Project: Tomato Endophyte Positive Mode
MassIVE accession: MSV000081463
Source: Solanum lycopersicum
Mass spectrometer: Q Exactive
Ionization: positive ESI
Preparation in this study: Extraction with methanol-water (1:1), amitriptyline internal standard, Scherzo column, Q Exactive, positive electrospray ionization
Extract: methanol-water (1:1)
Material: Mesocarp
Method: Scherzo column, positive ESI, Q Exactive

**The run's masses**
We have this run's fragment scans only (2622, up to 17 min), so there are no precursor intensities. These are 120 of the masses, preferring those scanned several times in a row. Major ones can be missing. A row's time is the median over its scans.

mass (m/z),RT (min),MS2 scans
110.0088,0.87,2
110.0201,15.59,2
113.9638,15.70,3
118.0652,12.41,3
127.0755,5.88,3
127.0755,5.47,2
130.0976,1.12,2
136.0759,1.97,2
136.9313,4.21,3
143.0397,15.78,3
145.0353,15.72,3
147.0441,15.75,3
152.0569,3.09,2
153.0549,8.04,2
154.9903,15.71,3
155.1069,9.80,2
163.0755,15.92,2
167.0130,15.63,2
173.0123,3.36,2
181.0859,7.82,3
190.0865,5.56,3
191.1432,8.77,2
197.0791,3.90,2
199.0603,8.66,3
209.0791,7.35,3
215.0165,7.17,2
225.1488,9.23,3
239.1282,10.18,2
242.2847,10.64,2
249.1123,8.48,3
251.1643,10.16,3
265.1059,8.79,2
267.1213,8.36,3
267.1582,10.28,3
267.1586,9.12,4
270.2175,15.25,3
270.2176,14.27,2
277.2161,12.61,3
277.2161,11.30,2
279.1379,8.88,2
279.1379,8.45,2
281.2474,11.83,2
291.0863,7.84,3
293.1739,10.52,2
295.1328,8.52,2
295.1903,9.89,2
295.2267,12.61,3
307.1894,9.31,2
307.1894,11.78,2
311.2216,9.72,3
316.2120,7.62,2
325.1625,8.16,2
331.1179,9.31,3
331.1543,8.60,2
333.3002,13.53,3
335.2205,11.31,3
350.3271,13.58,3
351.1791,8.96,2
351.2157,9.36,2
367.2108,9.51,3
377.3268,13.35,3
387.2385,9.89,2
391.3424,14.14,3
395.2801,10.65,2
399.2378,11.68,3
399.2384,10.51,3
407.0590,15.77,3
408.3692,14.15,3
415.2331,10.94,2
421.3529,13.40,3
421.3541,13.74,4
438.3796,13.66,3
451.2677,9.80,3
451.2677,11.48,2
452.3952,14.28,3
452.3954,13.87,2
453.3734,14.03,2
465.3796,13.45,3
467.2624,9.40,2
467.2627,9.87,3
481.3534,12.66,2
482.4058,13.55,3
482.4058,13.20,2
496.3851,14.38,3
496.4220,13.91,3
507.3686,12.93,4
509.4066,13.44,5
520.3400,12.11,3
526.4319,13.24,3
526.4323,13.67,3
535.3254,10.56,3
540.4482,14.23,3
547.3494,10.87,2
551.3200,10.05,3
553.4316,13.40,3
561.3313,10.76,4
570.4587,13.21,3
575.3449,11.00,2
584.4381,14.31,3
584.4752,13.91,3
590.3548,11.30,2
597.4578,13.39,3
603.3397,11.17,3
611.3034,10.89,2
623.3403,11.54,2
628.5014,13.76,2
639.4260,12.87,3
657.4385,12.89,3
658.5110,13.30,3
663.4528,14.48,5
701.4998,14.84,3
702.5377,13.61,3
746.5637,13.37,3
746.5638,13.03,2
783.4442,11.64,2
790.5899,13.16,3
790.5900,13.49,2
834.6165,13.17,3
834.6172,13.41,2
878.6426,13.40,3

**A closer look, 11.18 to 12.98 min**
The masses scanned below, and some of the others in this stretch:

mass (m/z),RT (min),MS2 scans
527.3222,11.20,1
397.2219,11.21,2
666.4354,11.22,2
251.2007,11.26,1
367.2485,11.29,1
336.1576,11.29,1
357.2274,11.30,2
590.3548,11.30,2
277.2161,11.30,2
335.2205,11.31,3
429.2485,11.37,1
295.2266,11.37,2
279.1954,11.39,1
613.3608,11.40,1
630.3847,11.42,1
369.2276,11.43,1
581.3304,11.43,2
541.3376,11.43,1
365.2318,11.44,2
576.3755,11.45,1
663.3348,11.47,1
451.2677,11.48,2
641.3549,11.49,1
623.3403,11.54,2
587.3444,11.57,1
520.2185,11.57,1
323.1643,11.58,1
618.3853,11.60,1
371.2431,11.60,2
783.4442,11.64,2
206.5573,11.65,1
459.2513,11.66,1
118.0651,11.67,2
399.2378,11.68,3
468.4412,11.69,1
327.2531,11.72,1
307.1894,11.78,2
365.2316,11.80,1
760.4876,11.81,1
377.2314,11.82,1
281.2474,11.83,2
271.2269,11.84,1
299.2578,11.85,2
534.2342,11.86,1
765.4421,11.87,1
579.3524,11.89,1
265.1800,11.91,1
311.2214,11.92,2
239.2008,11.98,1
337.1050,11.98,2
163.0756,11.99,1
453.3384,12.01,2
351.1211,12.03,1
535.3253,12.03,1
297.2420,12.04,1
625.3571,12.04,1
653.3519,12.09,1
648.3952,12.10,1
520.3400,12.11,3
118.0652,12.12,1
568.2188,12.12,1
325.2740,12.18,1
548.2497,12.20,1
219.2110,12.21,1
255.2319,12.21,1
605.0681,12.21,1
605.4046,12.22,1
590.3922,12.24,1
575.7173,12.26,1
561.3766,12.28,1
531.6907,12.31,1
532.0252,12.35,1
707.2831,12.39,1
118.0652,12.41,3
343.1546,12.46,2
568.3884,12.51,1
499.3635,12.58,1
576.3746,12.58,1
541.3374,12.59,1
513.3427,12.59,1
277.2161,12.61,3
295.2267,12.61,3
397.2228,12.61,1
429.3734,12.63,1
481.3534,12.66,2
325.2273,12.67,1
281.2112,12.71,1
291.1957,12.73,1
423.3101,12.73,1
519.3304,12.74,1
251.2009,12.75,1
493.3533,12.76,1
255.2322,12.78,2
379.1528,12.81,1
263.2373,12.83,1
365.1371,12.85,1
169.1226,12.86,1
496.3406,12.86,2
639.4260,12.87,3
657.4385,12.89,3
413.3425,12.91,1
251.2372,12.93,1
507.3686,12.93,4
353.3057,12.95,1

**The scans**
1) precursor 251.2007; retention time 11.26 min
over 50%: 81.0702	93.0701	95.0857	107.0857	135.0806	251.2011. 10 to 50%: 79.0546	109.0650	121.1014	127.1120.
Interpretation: The ion is C16H27O2+. Estimated probability 1.00.
Peak formulas, by exact mass: 79.0546 C6H7+ | 81.0702 C6H9+ | 93.0701 C7H9+ | 95.0857 C7H11+ | 107.0857 C8H11+ | 109.0650 C7H9O+ | 121.1014 C9H13+ | 127.1120 C8H15O+ | 135.0806 C9H11O+ | 251.2011 precursor

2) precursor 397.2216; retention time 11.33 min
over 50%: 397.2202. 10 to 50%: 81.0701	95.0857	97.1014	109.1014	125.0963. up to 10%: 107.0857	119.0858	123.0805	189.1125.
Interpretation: Candidate ion formulas, none certain: C21H33O7+ 0.75. Assuming C21H33O7+: assigned ions: 189.1125 C9H17O4+, 125.0963 C8H13O+, 123.0805 C8H11O+, 119.0858 C9H11+, 109.1014 C8H13+, 107.0857 C8H11+, 97.1014 C7H13+, 95.0857 C7H11+, 81.0701 C6H9+. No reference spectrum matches.

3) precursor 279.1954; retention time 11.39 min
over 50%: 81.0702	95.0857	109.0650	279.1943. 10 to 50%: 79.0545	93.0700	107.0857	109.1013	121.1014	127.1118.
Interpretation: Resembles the [M+H]+ spectrum of FA 18:3;O (m/z 295.2268); the precursor differs by -CH4. Likely C17H26O3, observed as [M+H]+. Treat the relationship as a lead only.
Peak formulas, by exact mass: 79.0545 C6H7+ | 81.0702 C6H9+ | 93.0700 C7H9+ | 95.0857 C7H11+ | 107.0857 C8H11+ | 109.0650 C7H9O+ | 109.1013 C8H13+ | 121.1014 C9H13+ | 279.1943 precursor

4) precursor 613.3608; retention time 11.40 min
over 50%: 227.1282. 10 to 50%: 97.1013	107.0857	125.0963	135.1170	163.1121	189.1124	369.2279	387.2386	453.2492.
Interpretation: Ion C32H53O11+, likely [M+H]+ of C32H52O11; structure open. Estimated probability 0.92.
Peak formulas, by exact mass: 97.1013 C7H13+ | 107.0857 C8H11+ | 125.0963 C8H13O+ | 135.1170 C10H15+ | 163.1121 C11H15O+ | 189.1124 C9H17O4+ | 227.1282 C12H19O4+ | 369.2279 C20H33O6+ | 387.2386 C20H35O7+ | 453.2492 C24H37O8+

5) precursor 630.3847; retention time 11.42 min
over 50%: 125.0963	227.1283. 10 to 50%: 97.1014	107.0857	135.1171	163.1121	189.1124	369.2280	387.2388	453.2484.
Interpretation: Ion C32H56NO11+, likely [M+NH4]+ of C32H52O11; structure open. Estimated probability 0.75.
Peak formulas, by exact mass: 97.1014 C7H13+ | 107.0857 C8H11+ | 125.0963 C8H13O+ | 135.1171 C10H15+ | 163.1121 C11H15O+ | 189.1124 C9H17O4+ | 227.1283 C12H19O4+ | 369.2280 C20H33O6+ | 387.2388 C20H35O7+ | 453.2484 C24H37O8+

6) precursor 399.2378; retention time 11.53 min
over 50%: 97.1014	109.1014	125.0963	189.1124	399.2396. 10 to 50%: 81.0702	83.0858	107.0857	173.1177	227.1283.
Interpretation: The ion is C21H35O7+. May be an in-source fragment. Estimated probability 0.94.
Peak formulas, by exact mass: 81.0702 C6H9+ | 83.0858 C6H11+ | 97.1014 C7H13+ | 107.0857 C8H11+ | 109.1014 C8H13+ | 125.0963 C8H13O+ | 173.1177 C9H17O3+ | 189.1124 C9H17O4+ | 227.1283 C12H19O4+ | 399.2396 precursor

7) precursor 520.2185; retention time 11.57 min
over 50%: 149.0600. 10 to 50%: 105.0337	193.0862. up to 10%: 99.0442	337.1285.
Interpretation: Ion C26H34NO10+, likely [M+NH4]+ of C26H30O10; structure open. Estimated probability 0.97. Class: Benzene and substituted derivatives.
Chance of each structure for C26H30O10 [M+NH4]+: O=C(CCC(=O)OCCOCCOC(=O)c1ccccc1)OCCOCCOC(=O)c1ccccc1 (in silico), p=0.23 | none of these, p=0.77
Peak formulas, by exact mass: 99.0442 C5H7O2+ | 105.0337 C7H5O+ | 149.0600 C9H9O2+ | 193.0862 C11H13O3+ | 337.1285 C17H21O7+

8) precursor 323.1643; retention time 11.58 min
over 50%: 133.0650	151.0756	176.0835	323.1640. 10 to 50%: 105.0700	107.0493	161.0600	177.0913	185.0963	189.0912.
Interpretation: Precursor ion composition C21H23O3+; no structure assigned.
Peak formulas, by exact mass: 105.0700 C8H9+ | 107.0493 C7H7O+ | 133.0650 C9H9O+ | 151.0756 C9H11O2+ | 161.0600 C10H9O2+ | 176.0835 C11H12O2+• | 177.0913 C11H13O2+ | 185.0963 C13H13O+ | 189.0912 C12H13O2+ | 323.1640 precursor

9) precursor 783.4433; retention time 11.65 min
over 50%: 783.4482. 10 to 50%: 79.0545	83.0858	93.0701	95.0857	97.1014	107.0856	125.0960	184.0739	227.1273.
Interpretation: Fragments with one fitting formula: 107.0856 C8H11+, 97.1014 C7H13+, 95.0857 C7H11+, 93.0701 C7H9+, 83.0858 C6H11+, 79.0545 C6H7+. No confident formula. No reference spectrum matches.

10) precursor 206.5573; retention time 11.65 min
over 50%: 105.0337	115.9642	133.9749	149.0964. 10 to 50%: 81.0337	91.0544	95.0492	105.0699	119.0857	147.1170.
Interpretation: No confident formula. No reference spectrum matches.

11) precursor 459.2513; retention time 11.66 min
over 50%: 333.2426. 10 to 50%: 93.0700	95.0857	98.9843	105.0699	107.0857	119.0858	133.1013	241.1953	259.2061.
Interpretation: Ion C23H40O7P+, likely [M+H]+ of C23H39O7P; structure open. Estimated probability 0.92.
Chance of each structure for C23H39O7P [M+H]+: CCC=CCC=CCC=CCC=CCCCCC(=O)OCC(O)COP(=O)(O)OCC (in silico), p=0.15 | CCC=CCC=CCC=CCC=CCCCCC(=O)OC(CO)COP(=O)(O)OCC (in silico), p=0.03 | none of these, p=0.82
Peak formulas, by exact mass: 93.0700 C7H9+ | 95.0857 C7H11+ | 98.9843 H4O4P+ | 105.0699 C8H9+ | 107.0857 C8H11+ | 119.0858 C9H11+ | 133.1013 C10H13+ | 241.1953 C18H25+ | 259.2061 C18H27O+ | 333.2426 C21H33O3+

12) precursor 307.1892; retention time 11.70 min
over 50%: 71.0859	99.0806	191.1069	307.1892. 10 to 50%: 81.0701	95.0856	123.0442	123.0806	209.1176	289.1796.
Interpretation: The ion is C18H27O4+. Estimated probability 1.00.
Peak formulas, by exact mass: 71.0859 C5H11+ | 81.0701 C6H9+ | 95.0856 C7H11+ | 99.0806 C6H11O+ | 123.0442 C7H7O2+ | 123.0806 C8H11O+ | 191.1069 C12H15O2+ | 209.1176 C12H17O3+ loss of C6H10O | 289.1796 C18H25O3+ loss of H2O | 307.1892 precursor

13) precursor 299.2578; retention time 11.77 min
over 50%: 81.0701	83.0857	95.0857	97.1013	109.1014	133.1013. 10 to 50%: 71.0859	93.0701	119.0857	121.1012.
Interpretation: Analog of FA 18:2;O; mass difference +2.0157, +H2. That gives C18H34O3 ([M+H]+). The formula is firmer than the structure.
Peak formulas, by exact mass: 71.0859 C5H11+ | 81.0701 C6H9+ | 83.0857 C6H11+ | 93.0701 C7H9+ | 95.0857 C7H11+ | 97.1013 C7H13+ | 109.1014 C8H13+ | 119.0857 C9H11+ | 121.1012 C9H13+ | 133.1013 C10H13+

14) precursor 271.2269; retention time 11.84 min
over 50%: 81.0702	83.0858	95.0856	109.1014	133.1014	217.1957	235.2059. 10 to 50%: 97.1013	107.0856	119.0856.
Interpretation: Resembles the [M+H]+ spectrum of 16-hydroxypalmitic acid (O=C(O)CCCCCCCCCCCCCCCO, m/z 273.2424); the precursor differs by -H2. Formula C16H30O3, [M+H]+. The link is tentative.
Peak formulas, by exact mass: 81.0702 C6H9+ | 83.0858 C6H11+ | 95.0856 C7H11+ | 97.1013 C7H13+ | 107.0856 C8H11+ | 109.1014 C8H13+ | 119.0856 C9H11+ | 133.1014 C10H13+ | 217.1957 C16H25+ loss of 3 H2O | 235.2059 C16H27O+ loss of 2 H2O

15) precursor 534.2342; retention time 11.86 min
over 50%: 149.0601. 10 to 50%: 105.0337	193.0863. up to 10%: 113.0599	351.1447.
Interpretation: Ion C27H36NO10+, likely [M+NH4]+ of C27H32O10; structure open. Estimated probability 0.94. Class: Benzene and substituted derivatives.
Chance of each structure for C27H32O10 [M+NH4]+: O=C(CCCC(=O)OCCOCCOC(=O)c1ccccc1)OCCOCCOC(=O)c1ccccc1 (in silico), p=0.17 | CC(CC(=O)OCCOCCOC(=O)c1ccccc1)C(=O)OCCOCCOC(=O)c1ccccc1 (in silico), p=0.03 | none of these, p=0.80
Peak formulas, by exact mass: 105.0337 C7H5O+ | 113.0599 C6H9O2+ | 149.0601 C9H9O2+ | 193.0863 C11H13O3+

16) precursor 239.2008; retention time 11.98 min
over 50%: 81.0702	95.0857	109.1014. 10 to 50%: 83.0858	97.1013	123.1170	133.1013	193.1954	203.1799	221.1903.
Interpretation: The ion is C15H27O2+. Estimated probability 1.00.
Peak formulas, by exact mass: 81.0702 C6H9+ | 83.0858 C6H11+ | 95.0857 C7H11+ | 97.1013 C7H13+ | 109.1014 C8H13+ | 123.1170 C9H15+ | 193.1954 C14H25+ loss of CH2O2 | 203.1799 C15H23+ loss of 2 H2O | 221.1903 C15H25O+ loss of H2O

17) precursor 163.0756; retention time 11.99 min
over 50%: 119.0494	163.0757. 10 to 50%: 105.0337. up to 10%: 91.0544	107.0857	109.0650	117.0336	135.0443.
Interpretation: The ion is C10H11O2+. Estimated probability 1.00.
Peak formulas, by exact mass: 91.0544 C7H7+ loss of C3H4O2 | 105.0337 C7H5O+ loss of C3H6O | 109.0650 C7H9O+ loss of C3H2O | 119.0494 C8H7O+ loss of C2H4O | 135.0443 C8H7O2+ loss of C2H4 | 163.0757 precursor

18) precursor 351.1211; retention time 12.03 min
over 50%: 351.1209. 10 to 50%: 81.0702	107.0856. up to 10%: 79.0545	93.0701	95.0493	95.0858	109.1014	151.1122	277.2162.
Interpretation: Tentative composition C16H24KO6+. Estimated probability 0.63.
Peak formulas, by exact mass: 79.0545 C6H7+ | 81.0702 C6H9+ | 93.0701 C7H9+ | 95.0493 C6H7O+ | 95.0858 C7H11+ | 107.0856 C8H11+ | 109.1014 C8H13+ | 151.1122 C10H15O+ | 351.1209 precursor

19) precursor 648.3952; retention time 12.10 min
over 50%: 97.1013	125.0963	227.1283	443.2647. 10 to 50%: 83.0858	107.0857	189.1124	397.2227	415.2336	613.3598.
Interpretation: Ion C32H58NO12+, likely [M+NH4]+ of C32H54O12; structure open. Estimated probability 0.92.
Peak formulas, by exact mass: 83.0858 C6H11+ | 97.1013 C7H13+ | 107.0857 C8H11+ | 125.0963 C8H13O+ | 189.1124 C9H17O4+ | 227.1283 C12H19O4+ | 397.2227 C21H33O7+ | 415.2336 C21H35O8+ | 443.2647 C23H39O8+ | 613.3598 C32H53O11+ loss of H2O + NH3

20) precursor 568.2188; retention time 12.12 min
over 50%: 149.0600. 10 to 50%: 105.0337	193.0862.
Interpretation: Ion C30H34NO10+, likely [M+NH4]+ of C30H30O10; structure open. Estimated probability 0.99.
Chance of each structure for C30H30O10 [M+NH4]+: O=C(OCCOCCOC(=O)c1ccccc1C(=O)OCCOCCOC(=O)c1ccccc1)c1ccccc1 (in silico), p=0.19 | none of these, p=0.81
Peak formulas, by exact mass: 105.0337 C7H5O+ | 149.0600 C9H9O2+ | 193.0862 C11H13O3+

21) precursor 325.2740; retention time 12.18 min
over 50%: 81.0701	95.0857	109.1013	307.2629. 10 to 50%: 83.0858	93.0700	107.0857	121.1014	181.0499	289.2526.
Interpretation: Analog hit: FA 20:2 | [M+H]+ | delta +15.9949 | +O. So [M+H]+ of C20H36O3. Probably an extra oxygen (hydroxylated or oxidized form); the site is not known. Treat the relationship as a lead only.
Peak formulas, by exact mass: 81.0701 C6H9+ | 83.0858 C6H11+ | 93.0700 C7H9+ | 95.0857 C7H11+ | 107.0857 C8H11+ | 109.1013 C8H13+ | 121.1014 C9H13+ | 289.2526 C20H33O+ loss of 2 H2O | 307.2629 C20H35O2+ loss of H2O

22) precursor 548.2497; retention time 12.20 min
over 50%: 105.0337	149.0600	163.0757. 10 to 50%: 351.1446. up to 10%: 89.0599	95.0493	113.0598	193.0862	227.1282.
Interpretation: Ion C28H38NO10+, likely [M+NH4]+ of C28H34O10; structure open. Estimated probability 0.96. Class: Benzene and substituted derivatives.
Peak formulas, by exact mass: 89.0599 C4H9O2+ | 95.0493 C6H7O+ | 105.0337 C7H5O+ | 113.0598 C6H9O2+ | 149.0600 C9H9O2+ | 163.0757 C10H11O2+ | 193.0862 C11H13O3+ | 351.1446 C18H23O7+

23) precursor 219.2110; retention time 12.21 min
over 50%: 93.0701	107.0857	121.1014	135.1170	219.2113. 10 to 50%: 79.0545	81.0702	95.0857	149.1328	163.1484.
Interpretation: The ion is C16H27+. Estimated probability 1.00.
Peak formulas, by exact mass: 79.0545 C6H7+ | 81.0702 C6H9+ | 93.0701 C7H9+ | 95.0857 C7H11+ | 107.0857 C8H11+ | 121.1014 C9H13+ loss of C7H14 | 135.1170 C10H15+ loss of C6H12 | 149.1328 C11H17+ loss of C5H10 | 163.1484 C12H19+ loss of C4H8 | 219.2113 precursor

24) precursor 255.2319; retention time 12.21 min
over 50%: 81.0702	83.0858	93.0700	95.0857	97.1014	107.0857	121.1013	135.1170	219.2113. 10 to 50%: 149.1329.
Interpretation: The ion is C16H31O2+. Estimated probability 1.00.
Peak formulas, by exact mass: 81.0702 C6H9+ | 83.0858 C6H11+ | 93.0700 C7H9+ | 95.0857 C7H11+ | 97.1014 C7H13+ | 107.0857 C8H11+ | 121.1013 C9H13+ | 135.1170 C10H15+ | 219.2113 C16H27+ loss of 2 H2O

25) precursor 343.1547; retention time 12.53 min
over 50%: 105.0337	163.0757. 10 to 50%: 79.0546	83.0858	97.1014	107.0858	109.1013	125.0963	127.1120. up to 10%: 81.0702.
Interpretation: The ion is C20H23O5+. Estimated probability 0.99.
Peak formulas, by exact mass: 79.0546 C6H7+ | 81.0702 C6H9+ | 83.0858 C6H11+ | 97.1014 C7H13+ | 105.0337 C7H5O+ | 107.0858 C8H11+ | 109.1013 C8H13+ | 125.0963 C8H13O+ | 127.1120 C8H15O+ | 163.0757 C10H11O2+

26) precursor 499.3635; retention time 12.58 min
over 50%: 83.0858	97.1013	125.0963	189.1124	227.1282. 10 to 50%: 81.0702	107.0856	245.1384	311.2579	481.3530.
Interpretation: Ion C28H51O7+, likely [M+H]+ of C28H50O7; structure open. Estimated probability 0.80.
Peak formulas, by exact mass: 81.0702 C6H9+ | 83.0858 C6H11+ | 97.1013 C7H13+ | 107.0856 C8H11+ | 125.0963 C8H13O+ | 189.1124 C9H17O4+ | 227.1282 C12H19O4+ | 245.1384 C12H21O5+ | 311.2579 C19H35O3+ | 481.3530 C28H49O6+ loss of H2O

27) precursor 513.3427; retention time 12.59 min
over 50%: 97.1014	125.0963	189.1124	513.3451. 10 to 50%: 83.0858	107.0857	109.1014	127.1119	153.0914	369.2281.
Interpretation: The ion is C28H49O8+. This ion alone may not settle the call. Estimated probability 0.93.
Peak formulas, by exact mass: 83.0858 C6H11+ | 97.1014 C7H13+ | 107.0857 C8H11+ | 109.1014 C8H13+ | 125.0963 C8H13O+ | 127.1119 C8H15O+ | 153.0914 C9H13O2+ | 189.1124 C9H17O4+ | 369.2281 C20H33O6+ | 513.3451 precursor

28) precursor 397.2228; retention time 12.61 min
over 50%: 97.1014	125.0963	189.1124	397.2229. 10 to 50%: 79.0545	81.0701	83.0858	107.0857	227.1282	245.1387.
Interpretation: Tentative composition C21H33O7+. This ion alone may not settle the call. Estimated probability 0.89.
Peak formulas, by exact mass: 79.0545 C6H7+ | 81.0701 C6H9+ | 83.0858 C6H11+ | 97.1014 C7H13+ | 107.0857 C8H11+ | 125.0963 C8H13O+ | 189.1124 C9H17O4+ | 227.1282 C12H19O4+ | 245.1387 C12H21O5+ | 397.2229 precursor

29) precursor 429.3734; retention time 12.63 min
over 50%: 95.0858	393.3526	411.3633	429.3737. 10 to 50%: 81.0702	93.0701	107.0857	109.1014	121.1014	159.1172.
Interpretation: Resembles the [M+H-H2O]+ spectrum of cholestan-6-oxo-3,5-diol (LMST01010126) (CC(C)CCCC(C)C1CCC2C3CC(=O)C4(O)CC(O)CCC4(C)C3CCC12C, m/z 401.3414); the precursor differs by +C2H4. That gives C29H49O2+. Treat the relationship as a lead only.
Peak formulas, by exact mass: 81.0702 C6H9+ | 93.0701 C7H9+ | 95.0858 C7H11+ | 107.0857 C8H11+ | 109.1014 C8H13+ | 121.1014 C9H13+ | 159.1172 C12H15+ | 393.3526 C29H45+ loss of 2 H2O | 411.3633 C29H47O+ loss of H2O | 429.3737 precursor

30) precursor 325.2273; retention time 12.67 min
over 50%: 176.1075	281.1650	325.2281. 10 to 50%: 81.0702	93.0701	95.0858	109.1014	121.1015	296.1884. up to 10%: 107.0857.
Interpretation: The ion is C21H29N2O+. Estimated probability 1.00.
Peak formulas, by exact mass: 81.0702 C6H9+ | 93.0701 C7H9+ | 95.0858 C7H11+ | 107.0857 C8H11+ | 109.1014 C8H13+ | 121.1015 C9H13+ | 176.1075 C11H14NO+ | 281.1650 C18H21N2O+ loss of C3H8 | 296.1884 C19H24N2O+• | 325.2281 precursor

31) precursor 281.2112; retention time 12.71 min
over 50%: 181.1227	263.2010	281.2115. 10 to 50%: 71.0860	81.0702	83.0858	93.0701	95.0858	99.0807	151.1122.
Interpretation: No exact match. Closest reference: FA 18:3;O2 ([M+H-H2O]+ 293.2111), shifted by -12.0000 (-C). That gives C17H29O3+. Treat the relationship as a lead only.
Peak formulas, by exact mass: 71.0860 C5H11+ | 81.0702 C6H9+ | 83.0858 C6H11+ | 93.0701 C7H9+ | 95.0858 C7H11+ | 99.0807 C6H11O+ | 151.1122 C10H15O+ | 263.2010 C17H27O2+ loss of H2O | 281.2115 precursor

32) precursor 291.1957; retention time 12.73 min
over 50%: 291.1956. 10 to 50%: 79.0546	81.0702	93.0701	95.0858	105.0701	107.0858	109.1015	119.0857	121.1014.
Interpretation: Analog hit: FA 18:3;O2 | [M+H-H2O]+ | delta -2.0157 | -H2. Ion formula C18H27O3+. The scaffold is a hypothesis.
Peak formulas, by exact mass: 79.0546 C6H7+ | 81.0702 C6H9+ | 93.0701 C7H9+ | 95.0858 C7H11+ | 105.0701 C8H9+ | 107.0858 C8H11+ | 109.1015 C8H13+ | 119.0857 C9H11+ | 121.1014 C9H13+ | 291.1956 precursor

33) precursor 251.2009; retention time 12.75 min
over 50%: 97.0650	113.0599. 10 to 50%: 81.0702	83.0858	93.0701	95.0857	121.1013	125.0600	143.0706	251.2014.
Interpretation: The ion is C16H27O2+. Estimated probability 1.00.
Peak formulas, by exact mass: 81.0702 C6H9+ | 83.0858 C6H11+ | 93.0701 C7H9+ | 95.0857 C7H11+ | 97.0650 C6H9O+ | 113.0599 C6H9O2+ | 121.1013 C9H13+ | 125.0600 C7H9O2+ | 251.2014 precursor

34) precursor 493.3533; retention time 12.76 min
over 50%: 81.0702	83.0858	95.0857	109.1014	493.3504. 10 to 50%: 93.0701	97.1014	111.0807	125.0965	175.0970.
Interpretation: Tentative composition C29H49O6+. This ion alone may not settle the call. Estimated probability 0.74.
Peak formulas, by exact mass: 81.0702 C6H9+ | 83.0858 C6H11+ | 93.0701 C7H9+ | 95.0857 C7H11+ | 97.1014 C7H13+ | 109.1014 C8H13+ | 111.0807 C7H11O+ | 125.0965 C8H13O+ | 175.0970 C8H15O4+ | 493.3504 precursor

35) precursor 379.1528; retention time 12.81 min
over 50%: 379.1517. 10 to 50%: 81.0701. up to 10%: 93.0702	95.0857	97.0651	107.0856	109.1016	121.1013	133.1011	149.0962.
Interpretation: Formula C18H28O6 ([M+K]+), rings plus double bonds: 5. No structure assigned.
Peak formulas, by exact mass: 81.0701 C6H9+ | 93.0702 C7H9+ | 95.0857 C7H11+ | 97.0651 C6H9O+ | 107.0856 C8H11+ | 109.1016 C8H13+ | 121.1013 C9H13+ | 133.1011 C10H13+ | 149.0962 C10H13O+ | 379.1517 precursor

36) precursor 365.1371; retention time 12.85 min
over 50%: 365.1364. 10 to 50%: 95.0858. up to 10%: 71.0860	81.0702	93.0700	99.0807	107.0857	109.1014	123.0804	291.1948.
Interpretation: Formula only (level 4): C17H26O6, [M+K]+.
Peak formulas, by exact mass: 71.0860 C5H11+ | 81.0702 C6H9+ | 93.0700 C7H9+ | 95.0858 C7H11+ | 99.0807 C6H11O+ | 107.0857 C8H11+ | 109.1014 C8H13+ | 123.0804 C8H11O+ | 365.1364 precursor

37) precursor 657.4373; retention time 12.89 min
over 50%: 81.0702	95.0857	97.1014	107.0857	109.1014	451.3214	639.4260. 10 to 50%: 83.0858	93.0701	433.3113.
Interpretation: C39H61O8+ fits the precursor's mass; [M+H]+ of C39H60O8. Structure not assigned.
Peak formulas, by exact mass: 81.0702 C6H9+ | 83.0858 C6H11+ | 93.0701 C7H9+ | 95.0857 C7H11+ | 97.1014 C7H13+ | 107.0857 C8H11+ | 109.1014 C8H13+ | 433.3113 C30H41O2+ | 451.3214 C30H43O3+ | 639.4260 C39H59O7+ loss of H2O

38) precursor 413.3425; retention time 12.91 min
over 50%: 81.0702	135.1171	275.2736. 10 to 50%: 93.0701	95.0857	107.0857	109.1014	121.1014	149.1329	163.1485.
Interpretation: The ion is C28H45O2+. Estimated probability 0.96.
Peak formulas, by exact mass: 81.0702 C6H9+ | 93.0701 C7H9+ | 95.0857 C7H11+ | 107.0857 C8H11+ | 109.1014 C8H13+ | 121.1014 C9H13+ | 135.1171 C10H15+ | 149.1329 C11H17+ | 163.1485 C12H19+ | 275.2736 C20H35+

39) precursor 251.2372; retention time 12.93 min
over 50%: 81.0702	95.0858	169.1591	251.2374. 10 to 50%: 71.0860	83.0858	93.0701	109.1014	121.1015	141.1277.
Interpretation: The ion is C17H31O+. Estimated probability 1.00.
Peak formulas, by exact mass: 71.0860 C5H11+ | 81.0702 C6H9+ | 83.0858 C6H11+ | 93.0701 C7H9+ | 95.0858 C7H11+ | 109.1014 C8H13+ | 121.1015 C9H13+ | 141.1277 C9H17O+ | 169.1591 C11H21O+ loss of C6H10 | 251.2374 precursor

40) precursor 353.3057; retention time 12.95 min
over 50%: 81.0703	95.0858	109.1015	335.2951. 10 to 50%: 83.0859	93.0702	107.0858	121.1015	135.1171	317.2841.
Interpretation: Level 3: related to FA 20:2, with +C2H4O (+44.0262 Da). Ion C22H41O3+, neutral C22H40O3. The formula is firmer than the structure.
Peak formulas, by exact mass: 81.0703 C6H9+ | 83.0859 C6H11+ | 93.0702 C7H9+ | 95.0858 C7H11+ | 107.0858 C8H11+ | 109.1015 C8H13+ | 121.1015 C9H13+ | 135.1171 C10H15+ | 317.2841 C22H37O+ loss of 2 H2O | 335.2951 C22H39O2+ loss of H2O

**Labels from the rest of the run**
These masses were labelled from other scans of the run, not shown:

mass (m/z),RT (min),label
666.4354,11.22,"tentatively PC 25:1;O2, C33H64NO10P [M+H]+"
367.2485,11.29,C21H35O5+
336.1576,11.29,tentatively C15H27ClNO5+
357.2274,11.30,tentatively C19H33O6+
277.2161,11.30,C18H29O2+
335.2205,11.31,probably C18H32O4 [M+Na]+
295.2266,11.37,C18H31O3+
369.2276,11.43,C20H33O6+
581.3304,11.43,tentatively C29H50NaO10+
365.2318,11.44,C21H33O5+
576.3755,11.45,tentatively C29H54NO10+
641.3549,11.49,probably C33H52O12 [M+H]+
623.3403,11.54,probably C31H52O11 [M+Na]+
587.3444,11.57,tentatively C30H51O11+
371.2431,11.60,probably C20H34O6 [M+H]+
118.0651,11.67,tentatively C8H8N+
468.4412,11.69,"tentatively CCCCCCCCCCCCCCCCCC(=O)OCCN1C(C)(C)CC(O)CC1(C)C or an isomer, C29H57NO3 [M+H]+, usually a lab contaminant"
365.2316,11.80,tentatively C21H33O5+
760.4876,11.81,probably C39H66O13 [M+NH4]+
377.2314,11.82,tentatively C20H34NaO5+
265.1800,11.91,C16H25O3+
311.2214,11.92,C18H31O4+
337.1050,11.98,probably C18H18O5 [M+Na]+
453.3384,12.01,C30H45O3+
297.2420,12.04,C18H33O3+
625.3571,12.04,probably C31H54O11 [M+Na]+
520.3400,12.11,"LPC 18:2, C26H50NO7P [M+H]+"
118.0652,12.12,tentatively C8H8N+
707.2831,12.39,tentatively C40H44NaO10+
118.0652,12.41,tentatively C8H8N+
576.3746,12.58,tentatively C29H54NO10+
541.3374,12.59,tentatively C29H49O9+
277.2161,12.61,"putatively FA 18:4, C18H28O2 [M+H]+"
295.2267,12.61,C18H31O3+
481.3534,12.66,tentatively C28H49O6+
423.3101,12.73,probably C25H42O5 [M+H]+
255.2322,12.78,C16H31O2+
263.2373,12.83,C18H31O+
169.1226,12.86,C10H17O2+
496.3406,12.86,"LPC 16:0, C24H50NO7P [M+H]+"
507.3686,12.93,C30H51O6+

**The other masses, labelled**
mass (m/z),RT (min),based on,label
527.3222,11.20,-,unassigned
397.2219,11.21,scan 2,unassigned
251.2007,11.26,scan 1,C16H27O2+
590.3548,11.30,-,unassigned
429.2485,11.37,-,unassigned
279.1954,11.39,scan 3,probably C17H26O3 [M+H]+
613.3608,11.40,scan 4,probably C32H52O11 [M+H]+
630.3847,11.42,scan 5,probably C32H52O11 [M+NH4]+
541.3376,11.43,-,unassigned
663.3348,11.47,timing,probably [M+Na]+ of the molecule that gives 641.3549 (C33H52O12)
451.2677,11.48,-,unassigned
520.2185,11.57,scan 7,probably C26H30O10 [M+NH4]+
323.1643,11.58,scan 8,C21H23O3+
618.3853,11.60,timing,probably [M+NH4]+ of the molecule that gives 623.3403 (C31H52O11)
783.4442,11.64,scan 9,unassigned
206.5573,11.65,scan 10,unassigned
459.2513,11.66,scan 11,probably C23H39O7P [M+H]+
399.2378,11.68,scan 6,C21H35O7+
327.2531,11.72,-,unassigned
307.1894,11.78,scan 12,C18H27O4+
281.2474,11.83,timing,probably [M+H-H2O]+ of the molecule that gives 299.2578 (C18H34O3)
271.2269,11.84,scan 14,probably C16H30O3 [M+H]+
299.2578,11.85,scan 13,probably C18H34O3 [M+H]+
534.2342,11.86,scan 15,probably C27H32O10 [M+NH4]+
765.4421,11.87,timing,probably [M+Na]+ of the molecule that gives 760.4876 (C39H66O13)
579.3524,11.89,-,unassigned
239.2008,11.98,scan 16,C15H27O2+
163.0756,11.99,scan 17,C10H11O2+
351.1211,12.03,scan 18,tentatively C16H24KO6+
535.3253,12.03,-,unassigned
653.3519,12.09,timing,probably [M+Na]+ of the molecule that gives 648.3952 (C32H54O12)
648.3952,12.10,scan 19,probably C32H54O12 [M+NH4]+
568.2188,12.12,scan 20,probably C30H30O10 [M+NH4]+
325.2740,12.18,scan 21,probably C20H36O3 [M+H]+
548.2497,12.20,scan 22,probably C28H34O10 [M+NH4]+
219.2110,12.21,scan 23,C16H27+
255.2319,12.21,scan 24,C16H31O2+
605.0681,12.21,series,"likely a PEG-type polymer or detergent, one of a series 44.026 Da apart in neutral mass"
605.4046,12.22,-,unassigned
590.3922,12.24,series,"likely a PEG-type polymer or detergent, one of a series 44.026 Da apart in neutral mass"
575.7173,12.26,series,"likely a PEG-type polymer or detergent, one of a series 44.026 Da apart in neutral mass"
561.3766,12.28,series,"likely a PEG-type polymer or detergent, one of a series 44.026 Da apart in neutral mass"
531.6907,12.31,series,"likely a PEG-type polymer or detergent, one of a series 44.026 Da apart in neutral mass"
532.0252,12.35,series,"likely a PEG-type polymer or detergent, one of a series 44.026 Da apart in neutral mass"
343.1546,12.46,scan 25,C20H23O5+
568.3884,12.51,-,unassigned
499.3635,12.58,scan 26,probably C28H50O7 [M+H]+
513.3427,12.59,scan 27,probably C28H49O8+
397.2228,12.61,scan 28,tentatively C21H33O7+
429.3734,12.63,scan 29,C29H49O2+
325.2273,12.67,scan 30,C21H29N2O+
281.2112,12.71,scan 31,C17H29O3+
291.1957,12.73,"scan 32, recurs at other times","C18H27O3+ (perhaps background, or a peak's tail)"
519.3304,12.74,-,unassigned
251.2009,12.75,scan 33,C16H27O2+
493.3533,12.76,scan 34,tentatively C29H49O6+
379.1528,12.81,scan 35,probably C18H28O6 [M+K]+
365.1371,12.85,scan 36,probably C17H26O6 [M+K]+
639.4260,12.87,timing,probably [M+H-H2O]+ of the molecule that gives 657.4385 (C39H60O8)
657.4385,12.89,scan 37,probably C39H60O8 [M+H]+
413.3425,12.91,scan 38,C28H45O2+
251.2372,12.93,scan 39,C17H31O+
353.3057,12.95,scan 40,C22H41O3+

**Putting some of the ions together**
- At 11.49 min, 2 masses probably come from one molecule, C33H52O12: 641.3549 [M+H]+ and 663.3348 [M+Na]+.
- At 11.54 min, 2 masses probably come from one molecule, C31H52O11: 623.3403 [M+Na]+ and 618.3853 [M+NH4]+.
- At 11.81 min, 2 masses probably come from one molecule, C39H66O13: 760.4876 [M+NH4]+ and 765.4421 [M+Na]+.
- At 11.85 min, 2 masses probably come from one molecule, C18H34O3: 299.2578 [M+H]+ and 281.2474 [M+H-H2O]+.
- At 12.10 min, 2 masses probably come from one molecule, C32H54O12: 648.3952 [M+NH4]+ and 653.3519 [M+Na]+.
- At 12.89 min, 2 masses probably come from one molecule, C39H60O8: 657.4385 [M+H]+ and 639.4260 [M+H-H2O]+.